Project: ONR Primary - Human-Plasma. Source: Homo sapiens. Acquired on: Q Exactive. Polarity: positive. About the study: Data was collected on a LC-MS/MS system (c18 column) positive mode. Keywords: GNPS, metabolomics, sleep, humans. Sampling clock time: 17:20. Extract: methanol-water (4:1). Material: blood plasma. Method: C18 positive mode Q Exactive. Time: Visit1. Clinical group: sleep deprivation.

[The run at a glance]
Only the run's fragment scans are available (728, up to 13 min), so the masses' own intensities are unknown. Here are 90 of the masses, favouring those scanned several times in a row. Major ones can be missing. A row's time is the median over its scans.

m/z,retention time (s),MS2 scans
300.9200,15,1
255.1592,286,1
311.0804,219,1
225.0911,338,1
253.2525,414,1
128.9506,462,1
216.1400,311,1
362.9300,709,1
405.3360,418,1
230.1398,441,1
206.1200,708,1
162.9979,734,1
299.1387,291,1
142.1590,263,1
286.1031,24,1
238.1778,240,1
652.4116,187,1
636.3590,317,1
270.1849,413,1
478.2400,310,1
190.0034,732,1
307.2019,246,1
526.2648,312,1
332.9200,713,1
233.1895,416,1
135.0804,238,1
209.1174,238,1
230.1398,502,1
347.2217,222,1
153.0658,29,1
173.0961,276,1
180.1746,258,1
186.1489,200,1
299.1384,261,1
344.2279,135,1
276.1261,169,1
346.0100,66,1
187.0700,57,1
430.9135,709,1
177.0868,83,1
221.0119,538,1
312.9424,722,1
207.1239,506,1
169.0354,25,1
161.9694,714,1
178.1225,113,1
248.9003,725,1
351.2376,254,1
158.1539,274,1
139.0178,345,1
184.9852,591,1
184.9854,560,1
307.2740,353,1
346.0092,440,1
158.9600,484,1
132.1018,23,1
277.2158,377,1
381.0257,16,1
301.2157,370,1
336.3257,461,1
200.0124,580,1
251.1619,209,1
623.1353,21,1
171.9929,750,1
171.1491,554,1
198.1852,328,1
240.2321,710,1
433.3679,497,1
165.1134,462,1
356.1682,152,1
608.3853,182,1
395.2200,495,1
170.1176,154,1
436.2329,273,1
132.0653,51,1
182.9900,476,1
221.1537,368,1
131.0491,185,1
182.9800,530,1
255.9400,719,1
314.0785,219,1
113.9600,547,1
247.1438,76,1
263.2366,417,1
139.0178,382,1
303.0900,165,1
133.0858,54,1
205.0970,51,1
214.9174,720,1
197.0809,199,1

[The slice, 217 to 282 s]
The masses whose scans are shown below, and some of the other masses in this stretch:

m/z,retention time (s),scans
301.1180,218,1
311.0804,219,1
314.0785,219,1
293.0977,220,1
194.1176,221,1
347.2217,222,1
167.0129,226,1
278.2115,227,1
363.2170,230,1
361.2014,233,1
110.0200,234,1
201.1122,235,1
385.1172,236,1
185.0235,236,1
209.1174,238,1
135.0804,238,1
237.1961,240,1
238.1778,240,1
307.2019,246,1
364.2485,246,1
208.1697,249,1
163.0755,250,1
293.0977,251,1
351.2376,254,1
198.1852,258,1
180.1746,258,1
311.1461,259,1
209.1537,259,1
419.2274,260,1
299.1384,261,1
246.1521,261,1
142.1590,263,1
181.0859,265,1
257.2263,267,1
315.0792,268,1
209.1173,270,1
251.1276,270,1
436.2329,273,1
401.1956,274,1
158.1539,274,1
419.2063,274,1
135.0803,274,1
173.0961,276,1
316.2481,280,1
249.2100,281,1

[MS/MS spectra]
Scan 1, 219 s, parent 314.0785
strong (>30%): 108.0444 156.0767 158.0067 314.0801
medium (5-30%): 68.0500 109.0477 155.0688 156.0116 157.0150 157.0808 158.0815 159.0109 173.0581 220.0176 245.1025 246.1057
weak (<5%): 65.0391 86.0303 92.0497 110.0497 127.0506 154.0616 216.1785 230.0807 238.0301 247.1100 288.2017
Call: Small ions: 158.0815 C7H12NO3+, 156.0767 C6H10N3O2+, 108.0444 C6H6NO+, 68.0500 C4H6N+. No confident formula. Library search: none.

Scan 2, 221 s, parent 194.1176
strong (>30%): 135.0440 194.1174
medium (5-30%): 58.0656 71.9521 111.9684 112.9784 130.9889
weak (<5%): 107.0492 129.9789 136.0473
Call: Ion C11H16NO2+, likely [M]+ of C11H16NO2; structure open. Estimated probability 0.81.
Possible structures for C11H16NO2 [M]+ (probability): (4-carboxyphenyl)methyl-trimethylazanium, C[N+](C)(C)Cc1ccc(C(=O)O)cc1 0.48; (3-carboxyphenyl)methyl-trimethylazanium, C[N+](C)(C)Cc1cccc(C(=O)O)c1 0.03; none of these 0.49
Fragment ions: m/z 194.1174 C11H16NO2+ precursor; m/z 135.0440 C8H7O2+; m/z 107.0492 C7H7O+; m/z 58.0656 C3H8N+

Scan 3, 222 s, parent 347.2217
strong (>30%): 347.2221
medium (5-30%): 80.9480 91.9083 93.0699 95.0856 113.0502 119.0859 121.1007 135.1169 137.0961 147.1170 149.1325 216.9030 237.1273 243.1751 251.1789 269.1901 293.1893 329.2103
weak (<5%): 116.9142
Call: Ion C21H31O4+, likely [M+H]+ of C21H30O4; structure open. Estimated probability 0.77. Class: Steroids and steroid derivatives.
Possible structures for C21H30O4 [M+H]+ (probability): 21-hydroxy-5beta-pregnane-3,11,20-trione, CC12CC(=O)C3C(CCC4CC(=O)CCC43C)C1CCC2C(=O)CO 0.18; CC12CCCC=C1CCC1C2C(=O)CC2(C)C1CCC2(O)C(=O)CO 0.16; CC(=O)C12OC1CC1C3CCC4CC(O)CCC4(C)C3C(=O)CC12C 0.10; 17alpha-hydroxy-5alpha-pregnan-3,11,20-trione, CC(=O)C1(O)CCC2C3CCC4CC(=O)CCC4(C)C3C(=O)CC21C 0.08; CC(=O)C1(O)CCC2C3CCC4=CC(=O)CC(O)C4(C)C3CCC21C 0.06; none of these 0.42
Fragment ions: m/z 347.2221 C21H31O4+ precursor; m/z 329.2103 C21H29O3+; m/z 293.1893 C21H25O+; m/z 269.1901 C19H25O+; m/z 251.1789 C19H23+; m/z 243.1751 C17H23O+; m/z 149.1325 C11H17+; m/z 147.1170 C11H15+; m/z 137.0961 C9H13O+; m/z 135.1169 C10H15+; m/z 121.1007 C9H13+; m/z 119.0859 C9H11+; m/z 95.0856 C7H11+; m/z 93.0699 C7H9+

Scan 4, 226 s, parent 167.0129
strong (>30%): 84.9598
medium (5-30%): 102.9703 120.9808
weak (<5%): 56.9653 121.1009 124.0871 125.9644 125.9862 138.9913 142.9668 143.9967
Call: Probably not a sample metabolite as such: calcium adduct ion, CaC5H7N2O2+. Estimated probability 0.86.

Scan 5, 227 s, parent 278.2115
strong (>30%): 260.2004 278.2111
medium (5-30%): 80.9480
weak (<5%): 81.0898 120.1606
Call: Ion C17H28NO2+, likely [M+H]+ of C17H27NO2; structure open. Estimated probability 0.75.
Possible structures for C17H27NO2 [M+H]+ (probability): CC1CC(O)C23CC4CN(C)CCC4C2C(=O)CC3C1 0.08; CC1CC2CC(=O)C3CCCN4CCCCC23C4(O)C1 0.04; none of these 0.88
Fragment ions: m/z 278.2111 C17H28NO2+ precursor; m/z 260.2004 C17H26NO+

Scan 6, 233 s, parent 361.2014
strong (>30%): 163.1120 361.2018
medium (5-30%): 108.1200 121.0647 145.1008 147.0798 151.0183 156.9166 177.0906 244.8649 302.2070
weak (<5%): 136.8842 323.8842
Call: Tentatively Cortisone, CC12CCC(=O)C=C1CCC1C2C(=O)CC2(C)C1CCC2(O)C(=O)CO (C21H28O5, [M+H]+). Estimated probability 0.55.
Possible structures for C21H28O5 [M+H]+ (probability): Cortisone, CC12CCC(=O)C=C1CCC1C2C(=O)CC2(C)C1CCC2(O)C(=O)CO 0.55; none of these 0.45
Fragment ions: m/z 361.2018 C21H29O5+ precursor; m/z 177.0906 C11H13O2+; m/z 163.1120 C11H15O+; m/z 147.0798 C10H11O+; m/z 145.1008 C11H13+; m/z 121.0647 C8H9O+

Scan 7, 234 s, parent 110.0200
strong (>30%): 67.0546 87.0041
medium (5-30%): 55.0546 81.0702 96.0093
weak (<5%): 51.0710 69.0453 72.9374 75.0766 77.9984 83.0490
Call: No confident formula. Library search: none.

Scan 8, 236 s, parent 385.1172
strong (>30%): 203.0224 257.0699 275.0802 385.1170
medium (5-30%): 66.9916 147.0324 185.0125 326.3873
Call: Likely metal adduct ion. Estimated probability 0.51.

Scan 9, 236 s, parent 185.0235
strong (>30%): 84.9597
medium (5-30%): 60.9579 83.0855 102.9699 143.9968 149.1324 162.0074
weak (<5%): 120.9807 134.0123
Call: Probably not a sample metabolite as such: calcium adduct ion, CaC5H9N2O3+. Estimated probability 0.93.

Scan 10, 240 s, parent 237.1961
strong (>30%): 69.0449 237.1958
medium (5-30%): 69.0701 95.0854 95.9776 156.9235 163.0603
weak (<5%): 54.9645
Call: Ion C14H25N2O+, likely [M+H]+ of C14H24N2O; structure open. Estimated probability 0.97.
Fragment ions: m/z 237.1958 C14H25N2O+ precursor; m/z 95.0854 C7H11+; m/z 69.0701 C5H9+; m/z 69.0449 C3H5N2+

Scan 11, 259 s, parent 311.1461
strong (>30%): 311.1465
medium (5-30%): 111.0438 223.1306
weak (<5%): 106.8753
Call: Ion formula C14H24NaO6+; adduct and structure open. Estimated probability 0.91.
Possible structures for C14H24O6 [M+Na]+ (probability): ethyl 4,4-diethoxy-2-(ethoxymethylidene)-3-oxopentanoate, CCOC=C(C(=O)OCC)C(=O)C(C)(OCC)OCC 0.22; none of these 0.78
Fragment ions: m/z 311.1465 C14H24NaO6+ precursor; m/z 223.1306 C11H20NaO3+; m/z 111.0438 C6H7O2+

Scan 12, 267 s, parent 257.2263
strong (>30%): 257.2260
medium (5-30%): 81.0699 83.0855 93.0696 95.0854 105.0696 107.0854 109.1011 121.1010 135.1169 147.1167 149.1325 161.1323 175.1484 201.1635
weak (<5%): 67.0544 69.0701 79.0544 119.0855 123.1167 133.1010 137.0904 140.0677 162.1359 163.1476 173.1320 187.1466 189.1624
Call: Ion formula C19H29+; adduct and structure open. Estimated probability 1.00. Class: Steroids and steroid derivatives.
Possible structures (probability): Androstane-3,17-diol, CC12CCC3C(CCC4CC(O)CCC43C)C1CCC2O as [M+H-2H2O]+ 0.17; CC12CCCC1C1CC=C3CC(O)CCC3(C)C1CC2 as [M+H-H2O]+ 0.09; CC12CCCC=C1CCC1C2CCC2(C)C(O)CCC12 as [M+H-H2O]+ 0.09; none of these 0.65
Fragment ions: m/z 257.2260 C19H29+ precursor; m/z 201.1635 C15H21+; m/z 175.1484 C13H19+; m/z 173.1320 C13H17+; m/z 163.1476 C12H19+; m/z 161.1323 C12H17+; m/z 149.1325 C11H17+; m/z 147.1167 C11H15+; m/z 135.1169 C10H15+; m/z 133.1010 C10H13+; m/z 123.1167 C9H15+; m/z 121.1010 C9H13+; m/z 119.0855 C9H11+; m/z 109.1011 C8H13+; m/z 107.0854 C8H11+; m/z 105.0696 C8H9+; m/z 95.0854 C7H11+; m/z 93.0696 C7H9+; m/z 83.0855 C6H11+; m/z 81.0699 C6H9+; m/z 79.0544 C6H7+; m/z 69.0701 C5H9+; m/z 67.0544 C5H7+

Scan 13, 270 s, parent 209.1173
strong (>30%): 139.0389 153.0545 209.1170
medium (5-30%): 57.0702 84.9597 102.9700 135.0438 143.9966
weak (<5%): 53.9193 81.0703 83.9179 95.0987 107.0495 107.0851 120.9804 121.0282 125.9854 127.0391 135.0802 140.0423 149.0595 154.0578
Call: Ion formula C12H17O3+; adduct and structure open. Estimated probability 1.00.
Possible structures for C12H16O3 [M+H]+ (probability): 1-(2,4-dihydroxyphenyl)-3-methylpentan-1-one, CCC(C)CC(=O)c1ccc(O)cc1O 0.11; 1-(2,4-dihydroxyphenyl)-3,3-dimethylbutan-1-one, CC(C)(C)CC(=O)c1ccc(O)cc1O 0.03; none of these 0.86
Fragment ions: m/z 209.1170 C12H17O3+ precursor; m/z 153.0545 C8H9O3+; m/z 149.0595 C9H9O2+; m/z 139.0389 C7H7O3+; m/z 135.0438 C8H7O2+; m/z 57.0702 C4H9+

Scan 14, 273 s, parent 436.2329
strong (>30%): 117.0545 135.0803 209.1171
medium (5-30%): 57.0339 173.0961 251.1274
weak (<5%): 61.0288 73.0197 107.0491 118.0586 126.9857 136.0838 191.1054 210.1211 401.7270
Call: Ion C23H34NO7+, likely [M+NH4]+ of C23H30O7; structure open. Estimated probability 1.00. Class: Benzene and substituted derivatives.
Possible structures for C23H30O7 [M+NH4]+ (probability): CC(=O)OCC(O)COc1ccc(C(C)(C)c2ccc(OCC(O)CO)cc2)cc1 (in silico) 0.20; CC(=O)OC(CO)COc1ccc(C(C)(C)c2ccc(OCC(O)CO)cc2)cc1 (in silico) 0.04; none of these 0.76
Fragment ions: m/z 251.1274 C14H19O4+; m/z 209.1171 C12H17O3+; m/z 173.0961 C12H13O+; m/z 135.0803 C9H11O+; m/z 117.0545 C5H9O3+; m/z 57.0339 C3H5O+

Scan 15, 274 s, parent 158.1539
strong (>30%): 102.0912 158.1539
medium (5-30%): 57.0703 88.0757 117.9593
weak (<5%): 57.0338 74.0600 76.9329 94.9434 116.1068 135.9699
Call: Ion C9H20NO+, likely [M+H]+ of C9H19NO; structure open. Estimated probability 0.99.
Fragment ions: m/z 158.1539 C9H20NO+ precursor; m/z 116.1068 C6H14NO+; m/z 102.0912 C5H12NO+; m/z 88.0757 C4H10NO+; m/z 74.0600 C3H8NO+; m/z 57.0703 C4H9+

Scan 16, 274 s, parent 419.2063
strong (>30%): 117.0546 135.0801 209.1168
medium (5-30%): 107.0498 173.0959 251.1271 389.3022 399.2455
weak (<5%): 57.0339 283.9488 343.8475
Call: Appears at about the same time as scan 14, and together they fit one molecule, C23H30O7, as [M+NH4]+ there and [M+H]+ here. The ion is then C23H31O7+.
Possible structures for C23H30O7 [M+H]+ (probability): CC(=O)OCC(O)COc1ccc(C(C)(C)c2ccc(OCC(O)CO)cc2)cc1 (in silico) 0.14; CC(=O)OC(CO)COc1ccc(C(C)(C)c2ccc(OCC(O)CO)cc2)cc1 (in silico) 0.05; none of these 0.81
Fragment ions: m/z 251.1271 C14H19O4+; m/z 209.1168 C12H17O3+; m/z 173.0959 C12H13O+; m/z 135.0801 C9H11O+; m/z 117.0546 C5H9O3+; m/z 107.0498 C7H7O+; m/z 57.0339 C3H5O+

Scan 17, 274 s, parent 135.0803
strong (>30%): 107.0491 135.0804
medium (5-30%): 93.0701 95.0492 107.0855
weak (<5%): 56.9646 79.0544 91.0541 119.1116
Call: Ion formula C9H11O+; adduct and structure open. Estimated probability 1.00. Class: Phenol ethers.
Fragment ions: m/z 135.0804 C9H11O+ precursor; m/z 107.0855 C8H11+; m/z 107.0491 C7H7O+; m/z 95.0492 C6H7O+; m/z 93.0701 C7H9+

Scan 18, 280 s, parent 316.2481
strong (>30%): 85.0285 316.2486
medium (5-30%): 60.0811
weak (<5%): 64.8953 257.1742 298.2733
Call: Level 3: CAR 10:0 | C17H33NO4 | [M+H]+.
Fragment ions: m/z 316.2486 C17H34NO4+ precursor; m/z 257.1742 C14H25O4+; m/z 85.0285 C4H5O2+; m/z 60.0811 C3H10N+

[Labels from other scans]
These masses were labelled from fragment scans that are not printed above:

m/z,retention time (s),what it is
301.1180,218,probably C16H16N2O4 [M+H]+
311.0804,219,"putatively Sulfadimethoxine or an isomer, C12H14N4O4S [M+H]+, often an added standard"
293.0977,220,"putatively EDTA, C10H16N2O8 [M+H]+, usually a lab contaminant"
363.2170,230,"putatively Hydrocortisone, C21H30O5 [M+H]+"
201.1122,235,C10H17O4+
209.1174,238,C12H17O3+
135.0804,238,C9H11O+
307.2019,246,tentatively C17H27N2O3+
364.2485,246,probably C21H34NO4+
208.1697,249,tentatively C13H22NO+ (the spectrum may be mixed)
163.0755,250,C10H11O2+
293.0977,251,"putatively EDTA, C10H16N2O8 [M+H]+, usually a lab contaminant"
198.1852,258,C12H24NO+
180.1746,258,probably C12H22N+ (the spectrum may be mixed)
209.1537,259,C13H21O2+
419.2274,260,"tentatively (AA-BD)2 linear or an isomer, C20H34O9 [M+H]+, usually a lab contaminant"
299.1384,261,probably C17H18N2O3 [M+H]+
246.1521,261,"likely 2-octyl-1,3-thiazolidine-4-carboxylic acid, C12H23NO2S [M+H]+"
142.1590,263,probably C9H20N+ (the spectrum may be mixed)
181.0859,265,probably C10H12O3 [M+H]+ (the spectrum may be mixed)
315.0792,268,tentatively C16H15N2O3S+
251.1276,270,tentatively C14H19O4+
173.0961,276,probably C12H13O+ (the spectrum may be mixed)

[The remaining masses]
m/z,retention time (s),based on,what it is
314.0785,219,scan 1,unknown
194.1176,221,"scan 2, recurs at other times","probably C11H16NO2 [M]+ (perhaps background, or a peak's tail)"
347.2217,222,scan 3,probably C21H30O4 [M+H]+
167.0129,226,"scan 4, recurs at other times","probably a calcium adduct ion (perhaps background, or a peak's tail)"
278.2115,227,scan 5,probably C17H27NO2 [M+H]+
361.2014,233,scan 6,"tentatively Cortisone, C21H28O5 [M+H]+"
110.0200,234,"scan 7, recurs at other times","unknown (perhaps background, or a peak's tail)"
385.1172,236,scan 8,probably a metal adduct ion
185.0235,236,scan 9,probably a calcium adduct ion
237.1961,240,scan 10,probably C14H24N2O [M+H]+
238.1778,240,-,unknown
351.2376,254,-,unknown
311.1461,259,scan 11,C14H24NaO6+
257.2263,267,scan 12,C19H29+
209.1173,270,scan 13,C12H17O3+
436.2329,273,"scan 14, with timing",probably [M+NH4]+ of the molecule that gives 419.2063 (C23H30O7)
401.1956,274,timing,probably [M+H-H2O]+ of the molecule that gives 419.2063 (C23H30O7)
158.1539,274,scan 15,probably C9H19NO [M+H]+
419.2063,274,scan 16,probably C23H30O7 [M+H]+
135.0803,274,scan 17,C9H11O+
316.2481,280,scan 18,"CAR 10:0, C17H33NO4 [M+H]+"
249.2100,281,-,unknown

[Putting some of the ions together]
- At 274 s, 3 masses probably come from one molecule, C23H30O7: 419.2063 [M+H]+, 436.2329 [M+NH4]+ and 401.1956 [M+H-H2O]+.